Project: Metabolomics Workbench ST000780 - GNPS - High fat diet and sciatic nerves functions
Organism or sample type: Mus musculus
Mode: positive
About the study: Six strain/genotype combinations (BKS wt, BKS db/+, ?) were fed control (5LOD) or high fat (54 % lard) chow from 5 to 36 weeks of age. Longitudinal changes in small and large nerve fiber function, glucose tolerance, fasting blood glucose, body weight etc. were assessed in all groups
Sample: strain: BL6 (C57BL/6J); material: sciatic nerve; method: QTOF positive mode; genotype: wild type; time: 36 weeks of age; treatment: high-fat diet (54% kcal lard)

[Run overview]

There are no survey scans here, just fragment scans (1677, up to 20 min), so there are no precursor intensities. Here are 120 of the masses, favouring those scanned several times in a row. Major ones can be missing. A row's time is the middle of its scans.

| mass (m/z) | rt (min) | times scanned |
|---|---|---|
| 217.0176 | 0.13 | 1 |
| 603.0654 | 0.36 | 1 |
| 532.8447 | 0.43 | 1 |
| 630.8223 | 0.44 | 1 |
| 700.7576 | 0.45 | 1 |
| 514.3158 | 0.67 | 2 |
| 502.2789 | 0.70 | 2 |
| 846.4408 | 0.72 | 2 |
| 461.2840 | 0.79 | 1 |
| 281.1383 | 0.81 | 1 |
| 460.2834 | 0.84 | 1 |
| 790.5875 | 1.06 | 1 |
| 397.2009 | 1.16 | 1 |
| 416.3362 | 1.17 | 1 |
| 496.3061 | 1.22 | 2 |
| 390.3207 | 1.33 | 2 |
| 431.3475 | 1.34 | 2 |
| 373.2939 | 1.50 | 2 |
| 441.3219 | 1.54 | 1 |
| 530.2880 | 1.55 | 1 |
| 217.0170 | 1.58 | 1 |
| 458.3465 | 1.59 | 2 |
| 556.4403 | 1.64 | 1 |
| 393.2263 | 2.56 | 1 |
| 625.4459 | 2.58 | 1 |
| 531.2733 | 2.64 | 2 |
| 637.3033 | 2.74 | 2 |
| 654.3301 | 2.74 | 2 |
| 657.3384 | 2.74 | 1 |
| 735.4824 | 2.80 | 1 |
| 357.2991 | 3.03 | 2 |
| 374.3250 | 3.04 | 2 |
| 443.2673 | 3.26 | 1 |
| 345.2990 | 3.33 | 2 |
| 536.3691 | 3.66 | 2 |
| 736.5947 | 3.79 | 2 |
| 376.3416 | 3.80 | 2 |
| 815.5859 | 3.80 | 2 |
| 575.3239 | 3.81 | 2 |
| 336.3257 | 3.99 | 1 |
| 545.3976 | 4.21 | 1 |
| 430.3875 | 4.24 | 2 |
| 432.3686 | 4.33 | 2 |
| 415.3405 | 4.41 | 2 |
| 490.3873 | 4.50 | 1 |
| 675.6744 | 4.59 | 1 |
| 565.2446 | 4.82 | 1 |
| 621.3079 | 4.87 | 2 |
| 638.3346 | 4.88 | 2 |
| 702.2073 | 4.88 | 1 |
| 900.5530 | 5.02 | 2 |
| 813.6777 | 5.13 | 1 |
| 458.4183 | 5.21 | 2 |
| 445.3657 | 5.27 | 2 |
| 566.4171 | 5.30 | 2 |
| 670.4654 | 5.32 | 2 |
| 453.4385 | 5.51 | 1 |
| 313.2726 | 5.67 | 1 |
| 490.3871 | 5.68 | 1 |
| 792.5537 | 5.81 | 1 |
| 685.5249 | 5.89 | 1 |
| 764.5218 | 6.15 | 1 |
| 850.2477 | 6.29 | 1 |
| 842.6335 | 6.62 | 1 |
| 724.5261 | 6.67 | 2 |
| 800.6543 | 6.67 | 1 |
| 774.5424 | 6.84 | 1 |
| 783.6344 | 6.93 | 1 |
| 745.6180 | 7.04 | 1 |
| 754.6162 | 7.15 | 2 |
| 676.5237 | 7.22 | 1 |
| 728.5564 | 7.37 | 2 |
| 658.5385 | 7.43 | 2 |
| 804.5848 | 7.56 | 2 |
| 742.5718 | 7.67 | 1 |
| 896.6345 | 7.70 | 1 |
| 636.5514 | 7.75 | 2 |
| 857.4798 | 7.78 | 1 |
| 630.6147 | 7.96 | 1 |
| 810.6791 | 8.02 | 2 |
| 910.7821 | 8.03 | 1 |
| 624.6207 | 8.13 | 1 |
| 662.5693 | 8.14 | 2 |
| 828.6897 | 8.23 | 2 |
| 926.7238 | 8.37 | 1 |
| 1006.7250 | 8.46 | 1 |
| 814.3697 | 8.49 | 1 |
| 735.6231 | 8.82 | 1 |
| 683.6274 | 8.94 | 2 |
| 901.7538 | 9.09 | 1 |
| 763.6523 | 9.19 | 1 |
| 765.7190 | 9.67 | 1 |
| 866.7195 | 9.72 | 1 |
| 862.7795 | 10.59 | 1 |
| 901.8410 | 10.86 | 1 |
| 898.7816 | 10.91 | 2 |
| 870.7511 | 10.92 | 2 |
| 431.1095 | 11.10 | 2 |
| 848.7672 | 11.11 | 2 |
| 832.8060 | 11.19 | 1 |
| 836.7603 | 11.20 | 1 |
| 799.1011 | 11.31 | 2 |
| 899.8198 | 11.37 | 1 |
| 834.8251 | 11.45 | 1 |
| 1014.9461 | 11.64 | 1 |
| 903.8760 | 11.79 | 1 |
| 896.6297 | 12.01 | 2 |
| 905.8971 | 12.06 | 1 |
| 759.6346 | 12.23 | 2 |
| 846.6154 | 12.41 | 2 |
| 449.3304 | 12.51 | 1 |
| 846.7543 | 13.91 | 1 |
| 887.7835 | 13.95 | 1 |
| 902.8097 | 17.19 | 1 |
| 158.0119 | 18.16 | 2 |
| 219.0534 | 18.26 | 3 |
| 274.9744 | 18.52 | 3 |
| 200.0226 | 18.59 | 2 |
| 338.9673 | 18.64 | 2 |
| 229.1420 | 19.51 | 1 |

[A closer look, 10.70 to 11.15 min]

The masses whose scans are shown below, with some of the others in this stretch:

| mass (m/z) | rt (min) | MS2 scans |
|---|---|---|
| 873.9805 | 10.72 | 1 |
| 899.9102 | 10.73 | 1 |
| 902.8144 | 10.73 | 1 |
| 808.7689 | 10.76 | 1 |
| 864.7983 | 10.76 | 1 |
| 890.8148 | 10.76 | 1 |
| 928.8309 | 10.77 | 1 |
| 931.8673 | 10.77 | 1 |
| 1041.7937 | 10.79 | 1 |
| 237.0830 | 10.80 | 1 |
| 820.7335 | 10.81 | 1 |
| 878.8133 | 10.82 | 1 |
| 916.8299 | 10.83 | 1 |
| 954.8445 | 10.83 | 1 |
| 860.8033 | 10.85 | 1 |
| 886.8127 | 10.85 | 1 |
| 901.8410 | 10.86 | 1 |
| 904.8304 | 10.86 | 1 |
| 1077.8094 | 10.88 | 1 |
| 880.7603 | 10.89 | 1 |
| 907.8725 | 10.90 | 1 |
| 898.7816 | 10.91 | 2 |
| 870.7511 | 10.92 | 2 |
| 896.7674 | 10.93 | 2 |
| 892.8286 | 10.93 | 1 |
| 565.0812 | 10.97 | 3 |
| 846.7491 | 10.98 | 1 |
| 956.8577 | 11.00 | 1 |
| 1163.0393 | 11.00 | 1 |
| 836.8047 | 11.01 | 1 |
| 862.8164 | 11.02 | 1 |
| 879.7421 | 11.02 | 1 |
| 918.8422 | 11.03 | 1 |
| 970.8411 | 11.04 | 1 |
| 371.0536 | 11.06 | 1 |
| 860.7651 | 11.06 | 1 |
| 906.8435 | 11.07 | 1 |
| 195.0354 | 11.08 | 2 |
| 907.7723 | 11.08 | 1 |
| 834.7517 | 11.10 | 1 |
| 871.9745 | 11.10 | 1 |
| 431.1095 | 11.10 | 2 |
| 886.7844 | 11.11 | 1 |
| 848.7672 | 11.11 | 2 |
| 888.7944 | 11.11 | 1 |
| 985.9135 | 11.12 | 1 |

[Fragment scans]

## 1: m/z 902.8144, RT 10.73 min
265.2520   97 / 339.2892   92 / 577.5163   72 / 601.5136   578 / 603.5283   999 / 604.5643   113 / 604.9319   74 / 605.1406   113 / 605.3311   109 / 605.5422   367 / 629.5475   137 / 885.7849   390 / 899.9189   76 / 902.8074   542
Level 4: C57H108NO6+.
Assigned peaks:
- 629.5475 C41H73O4+
- 605.5422 C38H71NO4+•
- 604.5643 C39H74NO3+
- 603.5283 C38H69NO4+•
- 577.5163 C37H69O4+
- 339.2892 C21H39O3+
- 265.2520 C18H33O+

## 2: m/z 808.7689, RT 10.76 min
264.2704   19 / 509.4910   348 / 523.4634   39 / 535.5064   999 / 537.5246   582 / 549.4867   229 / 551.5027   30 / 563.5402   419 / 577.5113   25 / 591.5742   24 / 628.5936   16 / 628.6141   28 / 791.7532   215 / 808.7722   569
Ion C51H102NO5+, likely [M+NH4]+ of C51H98O5; structure open. Confidence 1.00. Class: Glycerolipids.
Assigned peaks:
- 808.7722 precursor
- 791.7532 C51H99O5+ loss of NH3
- 563.5402 C37H71O3+
- 537.5246 C35H69O3+
- 535.5064 C35H67O3+
- 509.4910 C33H65O3+

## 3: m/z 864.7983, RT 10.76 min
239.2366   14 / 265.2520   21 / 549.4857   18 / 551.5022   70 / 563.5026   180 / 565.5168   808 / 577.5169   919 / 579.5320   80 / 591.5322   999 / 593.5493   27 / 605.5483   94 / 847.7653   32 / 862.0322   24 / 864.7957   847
Level 3: TG 51:1 | C54H102O6 | [M+NH4]+.
Assigned peaks:
- 864.7957 precursor
- 605.5483 C39H73O4+
- 591.5322 C38H71O4+
- 579.5320 C37H71O4+
- 577.5169 C37H69O4+
- 565.5168 C36H69O4+
- 563.5026 C36H67O4+
- 551.5022 C35H67O4+

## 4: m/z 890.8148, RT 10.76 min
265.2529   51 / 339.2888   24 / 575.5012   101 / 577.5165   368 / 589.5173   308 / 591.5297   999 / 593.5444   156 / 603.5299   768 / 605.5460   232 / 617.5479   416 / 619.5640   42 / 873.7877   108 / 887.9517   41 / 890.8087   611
triacylglycerol; TG 53:2; C56H104O6; [M+NH4]+. Only the total of carbons and double bonds is known.
Assigned peaks:
- 873.7877 C56H105O6+ loss of NH3
- 619.5640 C40H75O4+
- 617.5479 C40H73O4+
- 589.5173 C38H69O4+
- 577.5165 C37H69O4+
- 575.5012 C37H67O4+
- 265.2529 C18H33O+

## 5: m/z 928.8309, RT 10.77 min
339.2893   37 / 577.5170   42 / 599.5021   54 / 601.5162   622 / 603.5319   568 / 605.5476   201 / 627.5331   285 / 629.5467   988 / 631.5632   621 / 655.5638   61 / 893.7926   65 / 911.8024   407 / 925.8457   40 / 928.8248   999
Level 3: TG 56:4 | C59H106O6 | [M+NH4]+.
Assigned peaks:
- 928.8248 precursor
- 911.8024 C59H107O6+ loss of NH3
- 893.7926 C59H105O5+ loss of H2O + NH3
- 655.5638 C43H75O4+
- 631.5632 C41H75O4+
- 627.5331 C41H71O4+
- 605.5476 C39H73O4+
- 603.5319 C39H71O4+
- 601.5162 C39H69O4+
- 599.5021 C39H67O4+
- 577.5170 C37H69O4+

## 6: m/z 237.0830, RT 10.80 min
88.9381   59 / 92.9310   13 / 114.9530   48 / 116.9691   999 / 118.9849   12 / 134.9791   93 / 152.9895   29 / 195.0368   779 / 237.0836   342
Likely inorganic or metal-containing ion. Confidence 0.93.

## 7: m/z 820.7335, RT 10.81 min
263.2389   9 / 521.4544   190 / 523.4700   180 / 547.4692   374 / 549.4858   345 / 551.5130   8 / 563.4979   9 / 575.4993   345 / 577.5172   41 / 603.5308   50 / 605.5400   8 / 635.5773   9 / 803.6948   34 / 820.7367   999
triacylglycerol; TG 48:2; C51H94O6; [M+NH4]+. Only the total of carbons and double bonds is known.
Assigned peaks:
- 820.7367 precursor
- 577.5172 C37H69O4+
- 549.4858 C35H65O4+
- 523.4700 C33H63O4+
- 521.4544 C33H61O4+

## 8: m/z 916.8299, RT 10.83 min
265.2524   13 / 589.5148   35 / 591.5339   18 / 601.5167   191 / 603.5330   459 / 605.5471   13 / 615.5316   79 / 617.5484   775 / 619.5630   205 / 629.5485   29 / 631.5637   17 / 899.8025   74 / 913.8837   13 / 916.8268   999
triacylglycerol; TG 55:3; C58H106O6; [M+NH4]+. Only the total of carbons and double bonds is known.
Assigned peaks:
- 916.8268 precursor
- 899.8025 C58H107O6+ loss of NH3
- 619.5630 C40H75O4+
- 617.5484 C40H73O4+
- 615.5316 C40H71O4+
- 603.5330 C39H71O4+
- 601.5167 C39H69O4+

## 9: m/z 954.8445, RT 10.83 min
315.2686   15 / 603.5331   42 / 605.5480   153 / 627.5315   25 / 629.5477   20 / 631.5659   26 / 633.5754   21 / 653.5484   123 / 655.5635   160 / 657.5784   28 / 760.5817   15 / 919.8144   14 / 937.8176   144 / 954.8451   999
Lipid: TG 58:5 (C61H108O6, [M+NH4]+). Sum composition; the individual chains are not resolved.
Assigned peaks:
- 954.8451 precursor
- 937.8176 C61H109O6+ loss of NH3
- 919.8144 C61H107O5+ loss of H2O + NH3
- 657.5784 C43H77O4+
- 655.5635 C43H75O4+
- 653.5484 C43H73O4+
- 633.5754 C40H75NO4+•
- 631.5659 C41H75O4+
- 629.5477 C41H73O4+
- 627.5315 C41H71O4+
- 605.5480 C39H73O4+
- 603.5331 C39H71O4+
- 315.2686 C22H35O+

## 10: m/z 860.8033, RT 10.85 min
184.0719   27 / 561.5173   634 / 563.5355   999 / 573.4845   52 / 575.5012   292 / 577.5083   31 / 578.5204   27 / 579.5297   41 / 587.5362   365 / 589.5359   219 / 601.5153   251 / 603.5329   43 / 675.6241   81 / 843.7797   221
Composition C55H106NO5+; not identified further. This scan alone may not settle the call.

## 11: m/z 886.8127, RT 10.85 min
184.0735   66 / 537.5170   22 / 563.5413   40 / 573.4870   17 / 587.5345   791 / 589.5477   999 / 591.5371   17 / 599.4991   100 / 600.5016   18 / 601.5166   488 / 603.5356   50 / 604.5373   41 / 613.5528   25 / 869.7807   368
Composition C57H108NO5+; not identified further. Confidence 0.98. Class: Glycerolipids.
Assigned peaks:
- 603.5356 C39H71O4+
- 601.5166 C39H69O4+
- 589.5477 C38H71NO3+•

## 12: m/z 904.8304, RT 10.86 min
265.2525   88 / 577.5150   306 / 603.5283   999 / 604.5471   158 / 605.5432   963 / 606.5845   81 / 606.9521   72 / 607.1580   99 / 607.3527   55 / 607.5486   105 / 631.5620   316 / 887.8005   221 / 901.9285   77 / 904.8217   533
The ion is best explained as C57H110NO6+.
Assigned peaks:
- 606.5845 C39H76NO3+
- 605.5432 C38H71NO4+•
- 604.5471 C39H72O4+•
- 603.5283 C38H69NO4+•
- 265.2525 C18H33O+

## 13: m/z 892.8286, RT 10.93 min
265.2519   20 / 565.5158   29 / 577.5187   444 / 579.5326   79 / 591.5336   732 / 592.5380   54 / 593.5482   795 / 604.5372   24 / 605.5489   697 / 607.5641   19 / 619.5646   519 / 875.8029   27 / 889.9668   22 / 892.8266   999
triacylglycerol; TG 53:1; C56H106O6; [M+NH4]+.
Assigned peaks:
- 892.8266 precursor
- 619.5646 C40H75O4+
- 605.5489 C39H73O4+
- 593.5482 C38H73O4+
- 591.5336 C38H71O4+
- 579.5326 C37H71O4+
- 577.5187 C37H69O4+

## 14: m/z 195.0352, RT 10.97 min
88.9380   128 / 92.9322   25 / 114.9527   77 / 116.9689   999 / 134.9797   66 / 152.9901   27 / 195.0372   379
Likely inorganic or metal-containing ion. Confidence 0.80.

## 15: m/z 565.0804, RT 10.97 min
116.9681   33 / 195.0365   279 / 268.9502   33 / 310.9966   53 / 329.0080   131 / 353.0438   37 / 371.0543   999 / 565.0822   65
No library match. Tentative formulas, best first: C27H22N2O8PS+, score 0.13.

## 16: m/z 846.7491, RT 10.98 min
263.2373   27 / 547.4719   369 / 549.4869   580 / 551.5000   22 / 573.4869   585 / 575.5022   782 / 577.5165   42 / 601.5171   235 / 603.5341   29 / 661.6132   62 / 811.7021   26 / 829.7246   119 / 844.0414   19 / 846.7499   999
triacylglycerol; TG 50:3; C53H96O6; [M+NH4]+.
Assigned peaks:
- 846.7499 precursor
- 829.7246 C53H97O6+ loss of NH3
- 661.6132 C43H81O4+ loss of C10H19NO2
- 601.5171 C39H69O4+
- 577.5165 C37H69O4+
- 575.5022 C37H67O4+
- 573.4869 C37H65O4+
- 549.4869 C35H65O4+
- 547.4719 C35H63O4+

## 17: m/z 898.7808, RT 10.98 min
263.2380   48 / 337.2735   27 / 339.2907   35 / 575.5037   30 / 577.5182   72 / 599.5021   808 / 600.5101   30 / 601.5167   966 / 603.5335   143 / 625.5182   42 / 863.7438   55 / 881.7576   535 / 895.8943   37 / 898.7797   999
triacylglycerol; TG 54:5; C57H100O6; [M+NH4]+. Only the total of carbons and double bonds is known.
Assigned peaks:
- 898.7797 precursor
- 881.7576 C57H101O6+ loss of NH3
- 625.5182 C41H69O4+
- 603.5335 C39H71O4+
- 601.5167 C39H69O4+
- 599.5021 C39H67O4+
- 577.5182 C37H69O4+
- 263.2380 C18H31O+

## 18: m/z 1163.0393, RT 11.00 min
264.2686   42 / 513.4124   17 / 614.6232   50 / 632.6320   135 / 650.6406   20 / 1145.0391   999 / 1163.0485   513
Ion C72H140NO9+, likely [M+H]+ of C72H139NO9; structure open. Confidence 0.85.
Assigned peaks:
- 1163.0485 precursor
- 1145.0391 C72H138NO8+ loss of H2O
- 264.2686 C18H34N+
Ranked candidates for C72H139NO9 [M+H]+:
- CCCCCCCCCCCCCC=CC(O)C(COC1OC(CO)C(O)C(O)C1OC(=O)CCCCCCCCCCCCCCCCCCCCCCC)NC(=O)CCCCCCCCCCCCCCCCCCCCCCC (in silico), p=0.17
- none of these, p=0.83

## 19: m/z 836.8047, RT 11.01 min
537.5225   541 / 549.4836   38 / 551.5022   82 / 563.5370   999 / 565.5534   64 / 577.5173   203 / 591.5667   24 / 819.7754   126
Best ion formula, uncertain: C53H106NO5+.
Assigned peaks:
- 565.5534 C37H73O3+
- 563.5370 C37H71O3+
- 551.5022 C35H67O4+
- 537.5225 C35H69O3+

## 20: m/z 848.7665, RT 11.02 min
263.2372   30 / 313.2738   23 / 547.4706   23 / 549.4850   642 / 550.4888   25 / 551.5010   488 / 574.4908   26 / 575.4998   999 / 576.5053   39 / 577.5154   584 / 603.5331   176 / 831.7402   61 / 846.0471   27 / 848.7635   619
Level 3: TG 50:2 | C53H98O6 | [M+NH4]+. Only the total of carbons and double bonds is known.
Assigned peaks:
- 848.7635 precursor
- 831.7402 C53H99O6+ loss of NH3
- 603.5331 C39H71O4+
- 551.5010 C35H67O4+
- 549.4850 C35H65O4+

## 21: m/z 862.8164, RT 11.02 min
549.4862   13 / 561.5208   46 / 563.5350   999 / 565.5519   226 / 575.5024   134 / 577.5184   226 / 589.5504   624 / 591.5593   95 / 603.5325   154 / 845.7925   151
Best ion formula, uncertain: C55H106NO5+. What was isolated is the M+2 isotope of that ion.

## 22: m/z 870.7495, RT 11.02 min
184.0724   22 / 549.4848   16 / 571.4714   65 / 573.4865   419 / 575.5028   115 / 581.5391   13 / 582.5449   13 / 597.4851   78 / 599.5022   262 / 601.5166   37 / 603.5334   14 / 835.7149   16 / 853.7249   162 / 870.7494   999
triacylglycerol; TG 52:5; C55H96O6; [M+NH4]+. Only the total of carbons and double bonds is known.
Assigned peaks:
- 870.7494 precursor
- 853.7249 C55H97O6+ loss of NH3
- 601.5166 C39H69O4+
- 599.5022 C39H67O4+
- 597.4851 C39H65O4+
- 575.5028 C37H67O4+
- 573.4865 C37H65O4+
- 571.4714 C37H63O4+

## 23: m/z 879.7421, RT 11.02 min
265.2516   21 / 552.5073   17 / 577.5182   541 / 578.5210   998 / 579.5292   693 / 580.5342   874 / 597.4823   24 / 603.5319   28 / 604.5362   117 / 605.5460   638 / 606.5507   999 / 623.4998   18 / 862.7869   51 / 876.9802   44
Composition C57H99O6+; not identified further. Another ion of the same compound would help confirm this.

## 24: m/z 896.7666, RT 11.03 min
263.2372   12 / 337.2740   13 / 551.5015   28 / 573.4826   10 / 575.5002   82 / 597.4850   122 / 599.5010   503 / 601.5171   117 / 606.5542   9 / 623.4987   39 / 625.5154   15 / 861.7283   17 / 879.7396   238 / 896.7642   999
[M+NH4]+ of TG 54:6, C57H98O6 (rule-based lipid annotation). Only the total of carbons and double bonds is known.
Assigned peaks:
- 896.7642 precursor
- 879.7396 C57H99O6+ loss of NH3
- 601.5171 C39H69O4+
- 599.5010 C39H67O4+
- 597.4850 C39H65O4+
- 551.5015 C35H67O4+

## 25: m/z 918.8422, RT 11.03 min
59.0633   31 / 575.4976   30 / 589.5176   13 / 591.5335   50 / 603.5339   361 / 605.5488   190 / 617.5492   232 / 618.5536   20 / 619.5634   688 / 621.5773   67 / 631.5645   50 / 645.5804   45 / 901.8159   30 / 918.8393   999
[M+NH4]+ of TG 55:2, C58H108O6 (rule-based lipid annotation). Sum composition; the individual chains are not resolved.
Assigned peaks:
- 645.5804 C42H77O4+
- 631.5645 C41H75O4+
- 619.5634 C40H75O4+
- 617.5492 C40H73O4+
- 605.5488 C39H73O4+
- 603.5339 C39H71O4+
- 591.5335 C38H71O4+

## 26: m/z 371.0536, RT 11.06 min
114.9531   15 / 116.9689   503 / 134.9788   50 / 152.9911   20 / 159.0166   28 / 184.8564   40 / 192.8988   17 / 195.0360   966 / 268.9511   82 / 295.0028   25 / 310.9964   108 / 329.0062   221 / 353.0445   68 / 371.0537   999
Likely metal adduct ion. Confidence 0.78.

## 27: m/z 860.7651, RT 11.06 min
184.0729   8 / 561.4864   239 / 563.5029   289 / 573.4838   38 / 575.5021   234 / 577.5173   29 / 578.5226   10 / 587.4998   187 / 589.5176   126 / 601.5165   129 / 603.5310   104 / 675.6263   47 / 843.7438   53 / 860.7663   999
Lipid: TG 51:3 (C54H98O6, [M+NH4]+).
Assigned peaks:
- 860.7663 precursor
- 843.7438 C54H99O6+ loss of NH3
- 675.6263 C44H83O4+ loss of C10H19NO2
- 601.5165 C39H69O4+
- 589.5176 C38H69O4+
- 577.5173 C37H69O4+
- 575.5021 C37H67O4+
- 563.5029 C36H67O4+
- 561.4864 C36H65O4+

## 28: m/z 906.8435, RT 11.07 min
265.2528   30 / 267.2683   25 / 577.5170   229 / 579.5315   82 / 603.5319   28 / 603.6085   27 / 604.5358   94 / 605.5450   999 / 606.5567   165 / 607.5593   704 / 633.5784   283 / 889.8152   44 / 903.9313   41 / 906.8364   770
Precursor ion composition C57H112NO6+; no structure assigned.
Assigned peaks:
- 633.5784 C41H77O4+
- 577.5170 C37H69O4+

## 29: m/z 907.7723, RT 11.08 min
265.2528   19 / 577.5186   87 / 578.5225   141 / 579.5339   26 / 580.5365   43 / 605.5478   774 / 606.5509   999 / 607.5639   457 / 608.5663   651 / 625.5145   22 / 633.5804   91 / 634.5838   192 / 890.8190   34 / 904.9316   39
Composition C57H104NaO6+; not identified further. Another ion of the same compound would help confirm this.

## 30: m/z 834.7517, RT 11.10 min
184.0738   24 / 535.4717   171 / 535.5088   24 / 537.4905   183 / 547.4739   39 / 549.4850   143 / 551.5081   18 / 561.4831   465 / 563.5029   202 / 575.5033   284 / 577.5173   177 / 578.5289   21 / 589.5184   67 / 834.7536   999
Level 3: TG 49:2 | C52H96O6 | [M+NH4]+. Only the total of carbons and double bonds is known.
Assigned peaks:
- 834.7536 precursor
- 589.5184 C38H69O4+
- 577.5173 C37H69O4+
- 575.5033 C37H67O4+
- 563.5029 C36H67O4+
- 549.4850 C35H65O4+
- 547.4739 C35H63O4+
- 537.4905 C34H65O4+
- 535.5088 C35H67O3+
- 535.4717 C34H63O4+

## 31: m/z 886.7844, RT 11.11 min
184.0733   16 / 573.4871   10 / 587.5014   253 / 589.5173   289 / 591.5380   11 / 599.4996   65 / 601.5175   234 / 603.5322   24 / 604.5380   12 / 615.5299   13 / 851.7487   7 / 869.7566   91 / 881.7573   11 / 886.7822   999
Level 3: TG 53:4 | C56H100O6 | [M+NH4]+. Only the total of carbons and double bonds is known.
Assigned peaks:
- 886.7822 precursor
- 869.7566 C56H101O6+ loss of NH3
- 603.5322 C39H71O4+
- 601.5175 C39H69O4+
- 589.5173 C38H69O4+
- 587.5014 C38H67O4+

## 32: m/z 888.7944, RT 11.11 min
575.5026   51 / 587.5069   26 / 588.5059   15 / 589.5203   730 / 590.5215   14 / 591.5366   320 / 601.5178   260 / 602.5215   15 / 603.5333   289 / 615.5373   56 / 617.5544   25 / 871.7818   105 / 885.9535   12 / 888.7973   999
Lipid: TG 53:3 (C56H102O6, [M+NH4]+). Sum composition; the individual chains are not resolved.
Assigned peaks:
- 888.7973 precursor
- 871.7818 C56H103O6+ loss of NH3
- 615.5373 C40H71O4+
- 603.5333 C39H71O4+
- 601.5178 C39H69O4+
- 591.5366 C38H71O4+
- 589.5203 C38H69O4+
- 575.5026 C37H67O4+

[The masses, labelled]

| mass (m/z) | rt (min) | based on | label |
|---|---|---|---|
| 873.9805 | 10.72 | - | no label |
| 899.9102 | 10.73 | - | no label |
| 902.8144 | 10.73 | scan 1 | C57H108NO6+ |
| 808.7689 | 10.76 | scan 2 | probably C51H98O5 [M+NH4]+ |
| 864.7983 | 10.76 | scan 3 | TG 51:1, C54H102O6 [M+NH4]+ |
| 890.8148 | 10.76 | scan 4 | TG 53:2, C56H104O6 [M+NH4]+ |
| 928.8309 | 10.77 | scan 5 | TG 56:4, C59H106O6 [M+NH4]+ |
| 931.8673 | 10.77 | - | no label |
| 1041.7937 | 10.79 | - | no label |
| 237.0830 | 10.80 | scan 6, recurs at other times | probably an inorganic or metal-containing ion (perhaps background, or a peak's tail) |
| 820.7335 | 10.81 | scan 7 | TG 48:2, C51H94O6 [M+NH4]+ |
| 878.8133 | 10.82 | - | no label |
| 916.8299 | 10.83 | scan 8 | TG 55:3, C58H106O6 [M+NH4]+ |
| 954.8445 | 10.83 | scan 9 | TG 58:5, C61H108O6 [M+NH4]+ |
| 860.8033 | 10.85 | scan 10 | probably C55H106NO5+ |
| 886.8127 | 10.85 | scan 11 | C57H108NO5+ |
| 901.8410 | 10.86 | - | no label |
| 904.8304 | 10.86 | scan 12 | C57H110NO6+ |
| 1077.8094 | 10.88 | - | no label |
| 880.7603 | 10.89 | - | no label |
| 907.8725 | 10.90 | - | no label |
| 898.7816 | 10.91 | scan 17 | TG 54:5, C57H100O6 [M+NH4]+ |
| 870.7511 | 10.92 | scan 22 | TG 52:5, C55H96O6 [M+NH4]+ |
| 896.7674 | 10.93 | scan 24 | TG 54:6, C57H98O6 [M+NH4]+ |
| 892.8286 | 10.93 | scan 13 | TG 53:1, C56H106O6 [M+NH4]+ |
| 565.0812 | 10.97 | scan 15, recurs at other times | no label (perhaps background, or a peak's tail) |
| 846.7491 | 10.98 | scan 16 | TG 50:3, C53H96O6 [M+NH4]+ |
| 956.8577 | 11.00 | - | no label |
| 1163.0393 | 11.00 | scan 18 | probably C72H139NO9 [M+H]+ |
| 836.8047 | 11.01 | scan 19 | tentatively C53H106NO5+ |
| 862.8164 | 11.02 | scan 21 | perhaps an isotope peak of C55H106NO5+ |
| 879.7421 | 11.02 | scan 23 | probably C57H99O6+ |
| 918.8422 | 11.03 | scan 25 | TG 55:2, C58H108O6 [M+NH4]+ |
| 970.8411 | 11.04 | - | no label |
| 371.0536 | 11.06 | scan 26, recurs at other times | probably a metal adduct ion (perhaps background, or a peak's tail) |
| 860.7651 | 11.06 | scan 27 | TG 51:3, C54H98O6 [M+NH4]+ |
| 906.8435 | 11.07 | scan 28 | C57H112NO6+ |
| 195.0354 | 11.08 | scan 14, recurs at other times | probably an inorganic or metal-containing ion (perhaps background, or a peak's tail) |
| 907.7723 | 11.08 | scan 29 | probably C57H104NaO6+ |
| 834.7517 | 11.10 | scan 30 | TG 49:2, C52H96O6 [M+NH4]+ |
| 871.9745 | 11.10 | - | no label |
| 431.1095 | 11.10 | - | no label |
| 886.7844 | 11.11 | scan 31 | TG 53:4, C56H100O6 [M+NH4]+ |
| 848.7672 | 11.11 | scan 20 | TG 50:2, C53H98O6 [M+NH4]+ |
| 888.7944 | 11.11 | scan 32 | TG 53:3, C56H102O6 [M+NH4]+ |
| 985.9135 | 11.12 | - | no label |